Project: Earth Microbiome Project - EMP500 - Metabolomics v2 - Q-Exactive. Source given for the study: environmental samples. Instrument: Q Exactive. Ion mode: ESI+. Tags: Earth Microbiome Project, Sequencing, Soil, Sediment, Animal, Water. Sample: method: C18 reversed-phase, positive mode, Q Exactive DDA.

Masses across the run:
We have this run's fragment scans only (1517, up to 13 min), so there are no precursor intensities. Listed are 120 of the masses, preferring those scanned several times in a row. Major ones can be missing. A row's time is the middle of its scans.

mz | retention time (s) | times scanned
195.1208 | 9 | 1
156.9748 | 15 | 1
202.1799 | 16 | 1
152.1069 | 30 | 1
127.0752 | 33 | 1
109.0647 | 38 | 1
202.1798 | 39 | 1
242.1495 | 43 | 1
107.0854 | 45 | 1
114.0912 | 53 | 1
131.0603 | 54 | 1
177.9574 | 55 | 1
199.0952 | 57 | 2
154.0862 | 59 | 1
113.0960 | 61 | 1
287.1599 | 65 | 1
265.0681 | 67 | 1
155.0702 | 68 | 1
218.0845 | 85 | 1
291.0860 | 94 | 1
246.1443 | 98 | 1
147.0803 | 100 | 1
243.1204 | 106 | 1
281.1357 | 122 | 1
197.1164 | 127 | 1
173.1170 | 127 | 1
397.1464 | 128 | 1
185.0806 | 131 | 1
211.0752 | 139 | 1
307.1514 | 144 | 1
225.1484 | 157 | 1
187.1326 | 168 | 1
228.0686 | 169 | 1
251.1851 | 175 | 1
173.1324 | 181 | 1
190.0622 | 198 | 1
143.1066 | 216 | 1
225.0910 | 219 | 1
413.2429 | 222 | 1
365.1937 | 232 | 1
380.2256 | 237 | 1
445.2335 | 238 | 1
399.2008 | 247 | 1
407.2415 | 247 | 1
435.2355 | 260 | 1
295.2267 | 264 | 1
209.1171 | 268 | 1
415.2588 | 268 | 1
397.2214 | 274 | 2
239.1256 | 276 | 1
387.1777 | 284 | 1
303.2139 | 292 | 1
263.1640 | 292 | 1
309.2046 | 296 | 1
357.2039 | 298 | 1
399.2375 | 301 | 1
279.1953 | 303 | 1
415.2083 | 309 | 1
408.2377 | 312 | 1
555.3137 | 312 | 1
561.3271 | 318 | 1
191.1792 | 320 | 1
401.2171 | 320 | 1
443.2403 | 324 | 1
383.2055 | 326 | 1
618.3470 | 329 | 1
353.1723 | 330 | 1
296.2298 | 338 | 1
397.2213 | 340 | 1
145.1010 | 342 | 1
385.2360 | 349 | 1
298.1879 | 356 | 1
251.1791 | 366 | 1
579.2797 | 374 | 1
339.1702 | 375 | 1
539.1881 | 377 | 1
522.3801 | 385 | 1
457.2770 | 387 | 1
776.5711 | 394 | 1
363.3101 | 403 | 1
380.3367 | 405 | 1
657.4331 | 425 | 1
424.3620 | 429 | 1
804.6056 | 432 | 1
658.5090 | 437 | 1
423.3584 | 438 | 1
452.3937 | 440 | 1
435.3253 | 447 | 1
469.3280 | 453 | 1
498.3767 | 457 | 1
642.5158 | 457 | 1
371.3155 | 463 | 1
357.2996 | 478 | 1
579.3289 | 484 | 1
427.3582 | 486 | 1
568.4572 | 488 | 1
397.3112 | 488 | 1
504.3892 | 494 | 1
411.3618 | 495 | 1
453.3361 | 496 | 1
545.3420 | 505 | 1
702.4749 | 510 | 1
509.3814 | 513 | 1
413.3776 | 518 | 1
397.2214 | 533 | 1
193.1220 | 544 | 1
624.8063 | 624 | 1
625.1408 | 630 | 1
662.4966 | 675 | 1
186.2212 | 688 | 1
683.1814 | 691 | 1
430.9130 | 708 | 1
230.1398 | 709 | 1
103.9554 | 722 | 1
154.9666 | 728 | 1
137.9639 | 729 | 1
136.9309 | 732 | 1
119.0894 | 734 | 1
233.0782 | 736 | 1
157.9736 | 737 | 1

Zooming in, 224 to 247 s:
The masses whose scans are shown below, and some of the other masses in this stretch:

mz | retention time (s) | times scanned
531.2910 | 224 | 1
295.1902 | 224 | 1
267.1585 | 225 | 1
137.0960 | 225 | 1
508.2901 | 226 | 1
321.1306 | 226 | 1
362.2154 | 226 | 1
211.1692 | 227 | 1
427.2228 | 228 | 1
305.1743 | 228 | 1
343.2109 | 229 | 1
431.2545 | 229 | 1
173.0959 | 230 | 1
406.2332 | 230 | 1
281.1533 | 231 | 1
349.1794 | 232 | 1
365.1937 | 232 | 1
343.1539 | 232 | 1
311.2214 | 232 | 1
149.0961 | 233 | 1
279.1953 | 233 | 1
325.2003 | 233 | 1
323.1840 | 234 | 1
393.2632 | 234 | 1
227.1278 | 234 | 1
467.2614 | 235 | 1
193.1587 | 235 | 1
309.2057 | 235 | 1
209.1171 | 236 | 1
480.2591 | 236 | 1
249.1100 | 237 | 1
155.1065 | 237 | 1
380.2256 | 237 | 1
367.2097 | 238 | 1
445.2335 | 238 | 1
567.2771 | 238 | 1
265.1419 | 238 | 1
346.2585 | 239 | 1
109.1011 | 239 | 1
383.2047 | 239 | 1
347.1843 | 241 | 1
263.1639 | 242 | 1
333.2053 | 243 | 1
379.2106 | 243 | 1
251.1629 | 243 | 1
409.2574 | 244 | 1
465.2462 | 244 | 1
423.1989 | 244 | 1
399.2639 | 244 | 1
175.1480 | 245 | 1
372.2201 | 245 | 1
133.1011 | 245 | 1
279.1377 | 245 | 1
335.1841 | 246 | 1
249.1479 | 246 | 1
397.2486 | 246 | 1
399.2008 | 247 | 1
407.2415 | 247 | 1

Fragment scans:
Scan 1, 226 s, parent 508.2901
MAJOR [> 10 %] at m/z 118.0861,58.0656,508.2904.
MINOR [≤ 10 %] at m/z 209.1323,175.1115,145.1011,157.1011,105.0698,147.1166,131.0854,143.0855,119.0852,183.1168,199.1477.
Ion formula C27H42NO8+; adduct and structure open.
Annotated peaks: 58.0656 C3H8N+; 105.0698 C8H9+; 118.0861 C5H12NO2+; 145.1011 C11H13+; 147.1166 C11H15+; 157.1011 C12H13+; 175.1115 C12H15O+; 209.1323 C16H17+; 508.2904 precursor

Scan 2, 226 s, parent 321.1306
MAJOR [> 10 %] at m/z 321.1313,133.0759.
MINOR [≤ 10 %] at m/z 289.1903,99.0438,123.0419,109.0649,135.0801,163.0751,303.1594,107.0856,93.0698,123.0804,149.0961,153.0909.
Best ion formula, uncertain: C15H22NaO6+. This scan alone may not settle the call.

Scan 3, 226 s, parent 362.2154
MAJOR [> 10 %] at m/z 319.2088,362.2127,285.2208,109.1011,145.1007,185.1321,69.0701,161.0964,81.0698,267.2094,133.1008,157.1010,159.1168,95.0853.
Mass differences fit HNCO to 319.2088. Ranked ion formulas (unconfirmed): C21H32NO2S+, score 0.57. Top candidate: [M+H]+ of C21H31NO2S. Under C21H32NO2S+: assigned product ions: 319.2088 C20H31OS+, 285.2208 C20H29O+, 267.2094 C20H27+, 185.1321 C14H17+, 161.0964 C11H13O+, 159.1168 C12H15+, 157.1010 C12H13+, 145.1007 C11H13+, 133.1008 C10H13+, 109.1011 C8H13+, 95.0853 C7H11+, 81.0698 C6H9+, 69.0701 C5H9+.

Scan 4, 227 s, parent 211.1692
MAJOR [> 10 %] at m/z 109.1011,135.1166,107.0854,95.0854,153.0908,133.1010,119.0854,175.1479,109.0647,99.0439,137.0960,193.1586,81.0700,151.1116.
Ion formula C13H23O2+; adduct and structure open.
Annotated peaks: 81.0700 C6H9+ (loss of C7H14O2); 95.0854 C7H11+ (loss of C6H12O2); 99.0439 C5H7O2+ (loss of C8H16); 107.0854 C8H11+ (loss of C5H12O2); 109.0647 C7H9O+ (loss of C6H14O); 109.1011 C8H13+ (loss of C5H10O2); 133.1010 C10H13+; 135.1166 C10H15+ (loss of C3H8O2); 137.0960 C9H13O+ (loss of C4H10O); 151.1116 C10H15O+ (loss of C3H8O); 153.0908 C9H13O2+ (loss of C4H10); 175.1479 C13H19+ (loss of 2 H2O); 193.1586 C13H21O+ (loss of H2O)

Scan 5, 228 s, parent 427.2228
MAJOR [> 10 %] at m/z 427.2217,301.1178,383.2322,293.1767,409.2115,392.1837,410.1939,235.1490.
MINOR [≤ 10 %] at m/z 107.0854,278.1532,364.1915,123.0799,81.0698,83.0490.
Best ion formula, uncertain: C24H31N2O5+.
Annotated peaks: 81.0698 C6H9+; 83.0490 C5H7O+; 107.0854 C8H11+; 123.0799 C8H11O+; 278.1532 C19H20NO+ (loss of C5H11NO4); 293.1767 C20H23NO+•; 301.1178 C16H17N2O4+ (loss of C8H14O); 383.2322 C23H31N2O3+ (loss of CO2); 409.2115 C24H29N2O4+ (loss of H2O); 427.2217 precursor

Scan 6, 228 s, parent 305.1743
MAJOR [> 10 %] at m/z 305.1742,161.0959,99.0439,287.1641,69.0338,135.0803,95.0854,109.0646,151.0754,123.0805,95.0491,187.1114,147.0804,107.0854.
Ion formula C18H25O4+; adduct and structure open.
Annotated peaks: 69.0338 C4H5O+; 95.0491 C6H7O+; 95.0854 C7H11+; 99.0439 C5H7O2+; 107.0854 C8H11+ (loss of C10H14O4); 109.0646 C7H9O+ (loss of C11H16O3); 123.0805 C8H11O+ (loss of C10H14O3); 135.0803 C9H11O+ (loss of C9H14O3); 147.0804 C10H11O+ (loss of C8H14O3); 151.0754 C9H11O2+ (loss of C9H14O2); 161.0959 C11H13O+ (loss of C7H12O3); 187.1114 C13H15O+ (loss of C5H10O3); 287.1641 C18H23O3+ (loss of H2O); 305.1742 precursor

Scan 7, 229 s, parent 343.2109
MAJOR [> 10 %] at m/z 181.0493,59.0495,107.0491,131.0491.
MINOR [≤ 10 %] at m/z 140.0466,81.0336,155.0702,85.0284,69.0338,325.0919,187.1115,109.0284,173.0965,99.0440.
Ion formula C18H31O6+; adduct and structure open. This ion alone may not settle the call.
Annotated peaks: 59.0495 C3H7O+; 69.0338 C4H5O+; 81.0336 C5H5O+; 85.0284 C4H5O2+; 107.0491 C7H7O+; 131.0491 C9H7O+; 155.0702 C8H11O3+ (loss of C10H20O3); 181.0493 C9H9O4+

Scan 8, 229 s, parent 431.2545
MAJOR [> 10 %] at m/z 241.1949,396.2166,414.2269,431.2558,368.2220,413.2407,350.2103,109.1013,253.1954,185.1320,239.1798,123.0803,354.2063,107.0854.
Mass differences fit NH3 to 414.2269, H2O + NH3 to 396.2166. Ranked ion formulas (unconfirmed): C24H35N2O5+, score 0.84. Under C24H35N2O5+: peaks explained: 414.2269 C24H32NO5+, 396.2166 C24H30NO4+, 368.2220 C23H30NO3+, 354.2063 C22H28NO3+, 350.2103 C23H28NO2+, 253.1954 C19H25+, 241.1949 C18H25+, 239.1798 C18H23+, 185.1320 C14H17+, 123.0803 C8H11O+, 109.1013 C8H13+, 107.0854 C8H11+.

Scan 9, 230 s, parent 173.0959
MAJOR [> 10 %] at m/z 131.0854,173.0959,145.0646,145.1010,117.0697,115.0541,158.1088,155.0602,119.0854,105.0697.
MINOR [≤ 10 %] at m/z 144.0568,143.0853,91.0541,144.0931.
Ion formula C12H13O+; adduct and structure open.
Annotated peaks: 91.0541 C7H7+ (loss of C5H6O); 105.0697 C8H9+ (loss of C4H4O); 115.0541 C9H7+ (loss of C3H6O); 117.0697 C9H9+ (loss of C3H4O); 119.0854 C9H11+ (loss of C3H2O); 131.0854 C10H11+ (loss of C2H2O); 143.0853 C11H11+ (loss of CH2O); 145.0646 C10H9O+ (loss of C2H4); 145.1010 C11H13+ (loss of CO); 173.0959 precursor

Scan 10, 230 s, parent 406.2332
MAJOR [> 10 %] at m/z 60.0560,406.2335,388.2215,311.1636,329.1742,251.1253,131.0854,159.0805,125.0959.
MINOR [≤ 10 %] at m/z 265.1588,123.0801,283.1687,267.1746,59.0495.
Best ion formula, uncertain: C21H32N3O5+.
Annotated peaks: 59.0495 C3H7O+; 123.0801 C8H11O+; 125.0959 C8H13O+; 131.0854 C10H11+; 159.0805 C11H11O+; 251.1253 C12H17N3O3+•; 265.1588 C19H21O+; 267.1746 C19H23O+ (loss of C2H9N3O4); 283.1687 C19H23O2+ (loss of C2H9N3O3); 311.1636 C20H23O3+; 329.1742 C20H25O4+ (loss of CH7N3O); 388.2215 C21H30N3O4+ (loss of H2O); 406.2335 precursor

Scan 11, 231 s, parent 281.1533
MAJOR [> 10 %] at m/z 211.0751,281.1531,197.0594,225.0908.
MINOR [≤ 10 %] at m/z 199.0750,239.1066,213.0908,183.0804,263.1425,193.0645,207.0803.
Ion formula C19H21O2+; adduct and structure open.
Annotated peaks: 183.0804 C13H11O+ (loss of C6H10O); 197.0594 C13H9O2+ (loss of C6H12); 199.0750 C13H11O2+ (loss of C6H10); 211.0751 C14H11O2+ (loss of C5H10); 213.0908 C14H13O2+ (loss of C5H8); 225.0908 C15H13O2+ (loss of C4H8); 239.1066 C16H15O2+ (loss of C3H6); 281.1531 precursor

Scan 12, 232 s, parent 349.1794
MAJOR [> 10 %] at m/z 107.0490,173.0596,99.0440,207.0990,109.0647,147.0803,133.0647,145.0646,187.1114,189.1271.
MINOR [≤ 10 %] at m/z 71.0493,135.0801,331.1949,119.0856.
Best ion formula, uncertain: C23H25O3+.
Annotated peaks: 71.0493 C4H7O+; 99.0440 C5H7O2+; 107.0490 C7H7O+; 109.0647 C7H9O+; 119.0856 C9H11+; 133.0647 C9H9O+; 135.0801 C9H11O+; 145.0646 C10H9O+; 147.0803 C10H11O+; 173.0596 C11H9O2+ (loss of C12H16O); 187.1114 C13H15O+ (loss of C10H10O2); 189.1271 C13H17O+ (loss of C10H8O2)

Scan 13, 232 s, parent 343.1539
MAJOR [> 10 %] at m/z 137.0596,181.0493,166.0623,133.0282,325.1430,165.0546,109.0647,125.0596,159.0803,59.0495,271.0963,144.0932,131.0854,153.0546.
Ion formula C20H23O5+; adduct and structure open.
Annotated peaks: 59.0495 C3H7O+; 109.0647 C7H9O+; 125.0596 C7H9O2+; 131.0854 C10H11+; 133.0282 C8H5O2+; 137.0596 C8H9O2+; 144.0932 C11H12+•; 153.0546 C8H9O3+ (loss of C12H14O2); 159.0803 C11H11O+ (loss of C9H12O4); 165.0546 C9H9O3+ (loss of C11H14O2); 166.0623 C9H10O3+•; 181.0493 C9H9O4+ (loss of C11H14O); 271.0963 C16H15O4+ (loss of C4H8O); 325.1430 C20H21O4+ (loss of H2O)

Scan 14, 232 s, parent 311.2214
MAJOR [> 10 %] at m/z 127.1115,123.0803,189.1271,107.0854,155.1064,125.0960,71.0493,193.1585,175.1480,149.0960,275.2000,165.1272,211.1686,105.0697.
Ion formula C18H31O4+; adduct and structure open.
Annotated peaks: 71.0493 C4H7O+; 105.0697 C8H9+; 107.0854 C8H11+; 123.0803 C8H11O+ (loss of C10H20O3); 125.0960 C8H13O+ (loss of C10H18O3); 127.1115 C8H15O+ (loss of C10H16O3); 149.0960 C10H13O+ (loss of C8H18O3); 155.1064 C9H15O2+ (loss of C9H16O2); 165.1272 C11H17O+ (loss of C7H14O3); 175.1480 C13H19+ (loss of C5H12O4); 193.1585 C13H21O+ (loss of C5H10O3); 211.1686 C13H23O2+ (loss of C5H8O2); 275.2000 C18H27O2+ (loss of 2 H2O)

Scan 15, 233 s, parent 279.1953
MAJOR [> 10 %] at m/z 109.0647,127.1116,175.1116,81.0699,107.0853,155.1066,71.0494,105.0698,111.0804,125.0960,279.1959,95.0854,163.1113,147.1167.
Ion formula C17H27O3+; adduct and structure open.
Annotated peaks: 71.0494 C4H7O+; 81.0699 C6H9+ (loss of C11H18O3); 95.0854 C7H11+ (loss of C10H16O3); 105.0698 C8H9+ (loss of C9H18O3); 107.0853 C8H11+ (loss of C9H16O3); 109.0647 C7H9O+ (loss of C10H18O2); 111.0804 C7H11O+ (loss of C10H16O2); 125.0960 C8H13O+ (loss of C9H14O2); 127.1116 C8H15O+ (loss of C9H12O2); 147.1167 C11H15+ (loss of C6H12O3); 155.1066 C9H15O2+ (loss of C8H12O); 163.1113 C11H15O+ (loss of C6H12O2); 175.1116 C12H15O+ (loss of C5H12O2); 279.1959 precursor

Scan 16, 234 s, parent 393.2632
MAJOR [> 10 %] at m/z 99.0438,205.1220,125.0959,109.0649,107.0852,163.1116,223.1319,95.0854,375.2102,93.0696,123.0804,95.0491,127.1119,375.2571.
Ion formula C23H37O5+; adduct and structure open. This ion alone may not settle the call.
Annotated peaks: 93.0696 C7H9+; 95.0491 C6H7O+; 95.0854 C7H11+; 99.0438 C5H7O2+; 107.0852 C8H11+; 109.0649 C7H9O+; 123.0804 C8H11O+; 125.0959 C8H13O+; 127.1119 C8H15O+; 163.1116 C11H15O+; 205.1220 C13H17O2+ (loss of C10H20O3); 223.1319 C13H19O3+ (loss of C10H18O2)

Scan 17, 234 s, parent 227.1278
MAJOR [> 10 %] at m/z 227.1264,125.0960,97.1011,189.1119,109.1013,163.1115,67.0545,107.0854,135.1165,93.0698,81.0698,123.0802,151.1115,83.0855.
Ion formula C12H19O4+; adduct and structure open. May be an in-source fragment.
Annotated peaks: 67.0545 C5H7+ (loss of C7H12O4); 81.0698 C6H9+ (loss of C6H10O4); 83.0855 C6H11+ (loss of C6H8O4); 93.0698 C7H9+ (loss of C5H10O4); 97.1011 C7H13+ (loss of C5H6O4); 107.0854 C8H11+ (loss of C4H8O4); 109.1013 C8H13+ (loss of C4H6O4); 123.0802 C8H11O+ (loss of C4H8O3); 125.0960 C8H13O+ (loss of C4H6O3); 135.1165 C10H15+ (loss of C2H4O4); 151.1115 C10H15O+ (loss of C2H4O3); 163.1115 C11H15O+ (loss of CH2O2 + H2O); 189.1119 C9H17O4+ (loss of C3H2); 227.1264 precursor

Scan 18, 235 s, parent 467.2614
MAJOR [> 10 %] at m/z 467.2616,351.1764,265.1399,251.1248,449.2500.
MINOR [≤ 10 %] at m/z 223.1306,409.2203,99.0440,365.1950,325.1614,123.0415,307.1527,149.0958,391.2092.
C23H40NaO8+; most likely C23H40O8 as [M+Na]+. No structure assigned.
Annotated peaks: 99.0440 C5H7O2+; 123.0415 C5H8NaO2+; 149.0958 C10H13O+; 223.1306 C11H20NaO3+; 251.1248 C12H20NaO4+; 265.1399 C13H22NaO4+; 325.1614 C15H26NaO6+ (loss of C8H14O2); 351.1764 C17H28NaO6+ (loss of C6H12O2); 365.1950 C20H29O6+; 391.2092 C20H32NaO6+ (loss of C3H8O2); 409.2203 C20H34NaO7+ (loss of C3H6O); 449.2500 C23H38NaO7+ (loss of H2O); 467.2616 precursor

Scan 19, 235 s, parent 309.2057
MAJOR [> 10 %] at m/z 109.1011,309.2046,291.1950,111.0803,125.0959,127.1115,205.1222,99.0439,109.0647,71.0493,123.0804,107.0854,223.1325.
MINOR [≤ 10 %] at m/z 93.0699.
Ion formula C18H29O4+; adduct and structure open.
Annotated peaks: 71.0493 C4H7O+; 93.0699 C7H9+; 99.0439 C5H7O2+; 107.0854 C8H11+; 109.0647 C7H9O+; 109.1011 C8H13+; 111.0803 C7H11O+ (loss of C11H18O3); 123.0804 C8H11O+ (loss of C10H18O3); 125.0959 C8H13O+ (loss of C10H16O3); 127.1115 C8H15O+ (loss of C10H14O3); 205.1222 C13H17O2+ (loss of C5H12O2); 223.1325 C13H19O3+ (loss of C5H10O); 291.1950 C18H27O3+ (loss of H2O); 309.2046 precursor

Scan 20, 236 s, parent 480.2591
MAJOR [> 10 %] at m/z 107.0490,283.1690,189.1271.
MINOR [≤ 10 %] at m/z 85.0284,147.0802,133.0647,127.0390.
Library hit: 2-[1,7-bis(4-hydroxyphenyl)heptan-3-yloxy]-6-(hydroxymethyl)oxane-3,4,5-triol; C25H34O8; [M+NH4]+; c1cc(CCC(CCCCc2ccc(O)cc2)OC2OC(CO)C(O)C(O)C2O)ccc1O. A positional isomer or stereoisomer could give the same spectrum. Belongs to Phenylpropanoids and polyketides > Diarylheptanoids.
Annotated peaks: 85.0284 C4H5O2+; 107.0490 C7H7O+; 133.0647 C9H9O+; 147.0802 C10H11O+; 189.1271 C13H17O+; 283.1690 C19H23O2+ (loss of C6H15NO6)

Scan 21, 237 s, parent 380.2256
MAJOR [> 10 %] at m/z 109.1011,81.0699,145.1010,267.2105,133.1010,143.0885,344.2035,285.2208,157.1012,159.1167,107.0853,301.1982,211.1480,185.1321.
Mass differences fit 2 H2O to 344.2035. Ranked ion formulas (unconfirmed): C21H34NO3S+, score 0.90. Top candidate: [M+H]+ of C21H33NO3S. Under C21H34NO3S+: fragments: 344.2035 C21H30NOS+, 301.1982 C20H29S+, 285.2208 C20H29O+, 267.2105 C20H27+, 211.1480 C16H19+, 185.1321 C14H17+, 159.1167 C12H15+, 157.1012 C12H13+, 145.1010 C11H13+, 143.0885 C8H15S+, 133.1010 C10H13+, 109.1011 C8H13+, 107.0853 C8H11+, 81.0699 C6H9+.

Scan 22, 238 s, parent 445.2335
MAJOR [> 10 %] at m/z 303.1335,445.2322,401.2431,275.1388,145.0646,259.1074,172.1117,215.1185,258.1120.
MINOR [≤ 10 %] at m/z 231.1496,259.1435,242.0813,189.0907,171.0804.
Best ion formula, uncertain: C24H33N2O6+.
Annotated peaks: 145.0646 C10H9O+; 171.0804 C12H11O+; 172.1117 C12H14N+; 189.0907 C12H13O2+; 215.1185 C13H15N2O+; 231.1496 C14H19N2O+; 242.0813 C14H12NO3+; 258.1120 C15H16NO3+ (loss of C9H17NO3); 259.1074 C14H15N2O3+ (loss of C10H18O3); 259.1435 C15H19N2O2+ (loss of C9H14O4); 275.1388 C15H19N2O3+ (loss of C9H14O3); 303.1335 C16H19N2O4+ (loss of C8H14O2); 401.2431 C23H33N2O4+ (loss of CO2); 445.2322 precursor

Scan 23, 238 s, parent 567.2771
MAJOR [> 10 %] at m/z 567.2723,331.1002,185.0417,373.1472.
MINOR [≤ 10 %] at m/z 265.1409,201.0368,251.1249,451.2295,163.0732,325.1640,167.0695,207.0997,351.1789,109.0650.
Low-mass fragments fit 109.0650 C7H9O+.

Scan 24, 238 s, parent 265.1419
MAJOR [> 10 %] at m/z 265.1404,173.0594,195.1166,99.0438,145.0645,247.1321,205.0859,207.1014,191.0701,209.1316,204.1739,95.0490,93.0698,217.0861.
Mass differences fit H2O to 247.1321. Low-mass fragments fit 99.0438 C5H7O2+, 95.0490 C6H7O+, 93.0698 C7H9+.

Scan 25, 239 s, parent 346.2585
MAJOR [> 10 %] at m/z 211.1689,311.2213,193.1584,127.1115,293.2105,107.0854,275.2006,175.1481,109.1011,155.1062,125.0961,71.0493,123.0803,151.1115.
C18H36NO5+; most likely C18H32O5 as [M+NH4]+. No structure assigned.
Annotated peaks: 71.0493 C4H7O+; 107.0854 C8H11+; 109.1011 C8H13+; 123.0803 C8H11O+; 125.0961 C8H13O+; 127.1115 C8H15O+; 151.1115 C10H15O+; 155.1062 C9H15O2+ (loss of C9H21NO3); 175.1481 C13H19+; 211.1689 C13H23O2+ (loss of C5H13NO3); 275.2006 C18H27O2+; 293.2105 C18H29O3+ (loss of 2 H2O + NH3); 311.2213 C18H31O4+ (loss of H2O + NH3)

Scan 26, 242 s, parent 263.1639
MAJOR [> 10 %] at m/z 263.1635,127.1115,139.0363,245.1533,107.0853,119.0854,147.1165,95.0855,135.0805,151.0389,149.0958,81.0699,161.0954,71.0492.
Ion formula C16H23O3+; adduct and structure open.
Annotated peaks: 71.0492 C4H7O+ (loss of C12H16O2); 81.0699 C6H9+ (loss of C10H14O3); 95.0855 C7H11+ (loss of C9H12O3); 107.0853 C8H11+ (loss of C8H12O3); 119.0854 C9H11+ (loss of C7H12O3); 127.1115 C8H15O+ (loss of C8H8O2); 135.0805 C9H11O+ (loss of C7H12O2); 147.1165 C11H15+ (loss of C5H8O3); 149.0958 C10H13O+ (loss of C6H10O2); 151.0389 C8H7O3+ (loss of C8H16); 161.0954 C11H13O+ (loss of C5H10O2); 245.1533 C16H21O2+ (loss of H2O); 263.1635 precursor

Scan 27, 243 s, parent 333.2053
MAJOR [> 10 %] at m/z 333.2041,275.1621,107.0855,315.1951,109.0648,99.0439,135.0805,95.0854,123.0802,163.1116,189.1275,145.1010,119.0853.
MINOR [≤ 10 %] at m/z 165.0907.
Ion formula C20H29O4+; adduct and structure open.
Annotated peaks: 95.0854 C7H11+; 99.0439 C5H7O2+; 107.0855 C8H11+; 109.0648 C7H9O+; 119.0853 C9H11+; 123.0802 C8H11O+; 135.0805 C9H11O+ (loss of C11H18O3); 145.1010 C11H13+ (loss of C9H16O4); 163.1116 C11H15O+ (loss of C9H14O3); 165.0907 C10H13O2+ (loss of C10H16O2); 189.1275 C13H17O+ (loss of C7H12O3); 315.1951 C20H27O3+ (loss of H2O); 333.2041 precursor

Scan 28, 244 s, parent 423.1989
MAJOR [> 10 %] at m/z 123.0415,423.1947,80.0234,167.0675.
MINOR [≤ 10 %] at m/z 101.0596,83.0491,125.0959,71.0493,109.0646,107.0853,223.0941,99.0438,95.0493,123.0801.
Best ion formula, uncertain: C20H32NaO8+. This ion alone may not settle the call.
Annotated peaks: 71.0493 C4H7O+; 83.0491 C5H7O+; 95.0493 C6H7O+; 99.0438 C5H7O2+; 101.0596 C5H9O2+; 107.0853 C8H11+; 109.0646 C7H9O+; 123.0415 C5H8NaO2+; 123.0801 C8H11O+; 125.0959 C8H13O+; 167.0675 C7H12NaO3+; 223.0941 C10H16NaO4+; 423.1947 precursor

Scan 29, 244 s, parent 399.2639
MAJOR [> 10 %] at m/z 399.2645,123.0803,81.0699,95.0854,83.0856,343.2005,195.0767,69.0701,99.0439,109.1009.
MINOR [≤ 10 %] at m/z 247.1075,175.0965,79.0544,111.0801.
Best ion formula, uncertain: C24H35N2O3+.
Annotated peaks: 69.0701 C5H9+; 79.0544 C6H7+; 81.0699 C6H9+; 83.0856 C6H11+; 95.0854 C7H11+; 99.0439 C5H7O2+; 109.1009 C8H13+; 111.0801 C7H11O+; 123.0803 C8H11O+; 195.0767 C9H11N2O3+; 247.1075 C13H15N2O3+ (loss of C11H20); 343.2005 C20H27N2O3+ (loss of C4H8); 399.2645 precursor

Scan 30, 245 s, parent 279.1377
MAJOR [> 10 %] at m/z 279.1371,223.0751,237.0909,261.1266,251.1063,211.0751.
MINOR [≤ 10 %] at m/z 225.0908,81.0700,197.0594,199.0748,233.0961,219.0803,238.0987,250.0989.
Ion formula C19H19O2+; adduct and structure open.
Annotated peaks: 81.0700 C6H9+ (loss of C13H10O2); 197.0594 C13H9O2+ (loss of C6H10); 199.0748 C13H11O2+ (loss of C6H8); 211.0751 C14H11O2+ (loss of C5H8); 219.0803 C16H11O+ (loss of C3H8O); 223.0751 C15H11O2+ (loss of C4H8); 225.0908 C15H13O2+ (loss of C4H6); 233.0961 C17H13O+ (loss of C2H6O); 237.0909 C16H13O2+ (loss of C3H6); 238.0987 C16H14O2+•; 250.0989 C17H14O2+•; 251.1063 C17H15O2+ (loss of C2H4); 261.1266 C19H17O+ (loss of H2O); 279.1371 precursor

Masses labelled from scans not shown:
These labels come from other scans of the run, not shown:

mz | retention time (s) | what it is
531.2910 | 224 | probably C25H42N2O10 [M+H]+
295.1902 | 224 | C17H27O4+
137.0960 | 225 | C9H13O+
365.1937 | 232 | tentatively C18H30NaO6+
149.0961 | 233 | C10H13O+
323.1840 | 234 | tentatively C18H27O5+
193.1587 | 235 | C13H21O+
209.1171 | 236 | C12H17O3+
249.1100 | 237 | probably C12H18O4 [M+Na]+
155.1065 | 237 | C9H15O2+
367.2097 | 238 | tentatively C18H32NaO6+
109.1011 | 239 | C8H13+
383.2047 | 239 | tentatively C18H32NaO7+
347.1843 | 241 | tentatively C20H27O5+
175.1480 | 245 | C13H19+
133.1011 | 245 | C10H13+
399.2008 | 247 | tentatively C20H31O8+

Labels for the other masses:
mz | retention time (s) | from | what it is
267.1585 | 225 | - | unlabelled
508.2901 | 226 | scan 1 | C27H42NO8+
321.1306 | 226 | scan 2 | tentatively C15H22NaO6+
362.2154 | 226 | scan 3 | unlabelled
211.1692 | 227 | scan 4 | C13H23O2+
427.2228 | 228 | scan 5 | tentatively C24H31N2O5+
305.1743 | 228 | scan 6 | C18H25O4+
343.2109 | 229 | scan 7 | probably C18H31O6+
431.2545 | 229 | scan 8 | unlabelled
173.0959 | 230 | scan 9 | C12H13O+
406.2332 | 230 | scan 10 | tentatively C21H32N3O5+
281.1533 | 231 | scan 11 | C19H21O2+
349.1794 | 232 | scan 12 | tentatively C23H25O3+
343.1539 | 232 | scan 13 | C20H23O5+
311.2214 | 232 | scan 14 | C18H31O4+
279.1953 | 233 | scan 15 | C17H27O3+
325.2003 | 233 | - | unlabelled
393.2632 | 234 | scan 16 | probably C23H37O5+
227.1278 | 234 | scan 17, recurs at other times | C12H19O4+ (perhaps background, or a peak's tail)
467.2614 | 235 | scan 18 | probably C23H40O8 [M+Na]+
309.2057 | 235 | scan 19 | C18H29O4+
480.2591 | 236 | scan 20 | putatively 2-[1,7-bis(4-hydroxyphenyl)heptan-3-yloxy]-6-(hydroxymethyl)oxane-3,4,5-triol or an isomer, C25H34O8 [M+NH4]+
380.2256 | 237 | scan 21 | unlabelled
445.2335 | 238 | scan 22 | tentatively C24H33N2O6+
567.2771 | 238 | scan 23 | unlabelled
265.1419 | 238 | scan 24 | unlabelled
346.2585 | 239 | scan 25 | probably C18H32O5 [M+NH4]+
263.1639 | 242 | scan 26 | C16H23O3+
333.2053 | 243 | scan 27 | C20H29O4+
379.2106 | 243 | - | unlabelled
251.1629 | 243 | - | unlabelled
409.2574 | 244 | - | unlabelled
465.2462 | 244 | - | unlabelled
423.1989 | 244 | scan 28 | tentatively C20H32NaO8+
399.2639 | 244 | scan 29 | tentatively C24H35N2O3+
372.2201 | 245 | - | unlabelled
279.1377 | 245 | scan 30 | C19H19O2+
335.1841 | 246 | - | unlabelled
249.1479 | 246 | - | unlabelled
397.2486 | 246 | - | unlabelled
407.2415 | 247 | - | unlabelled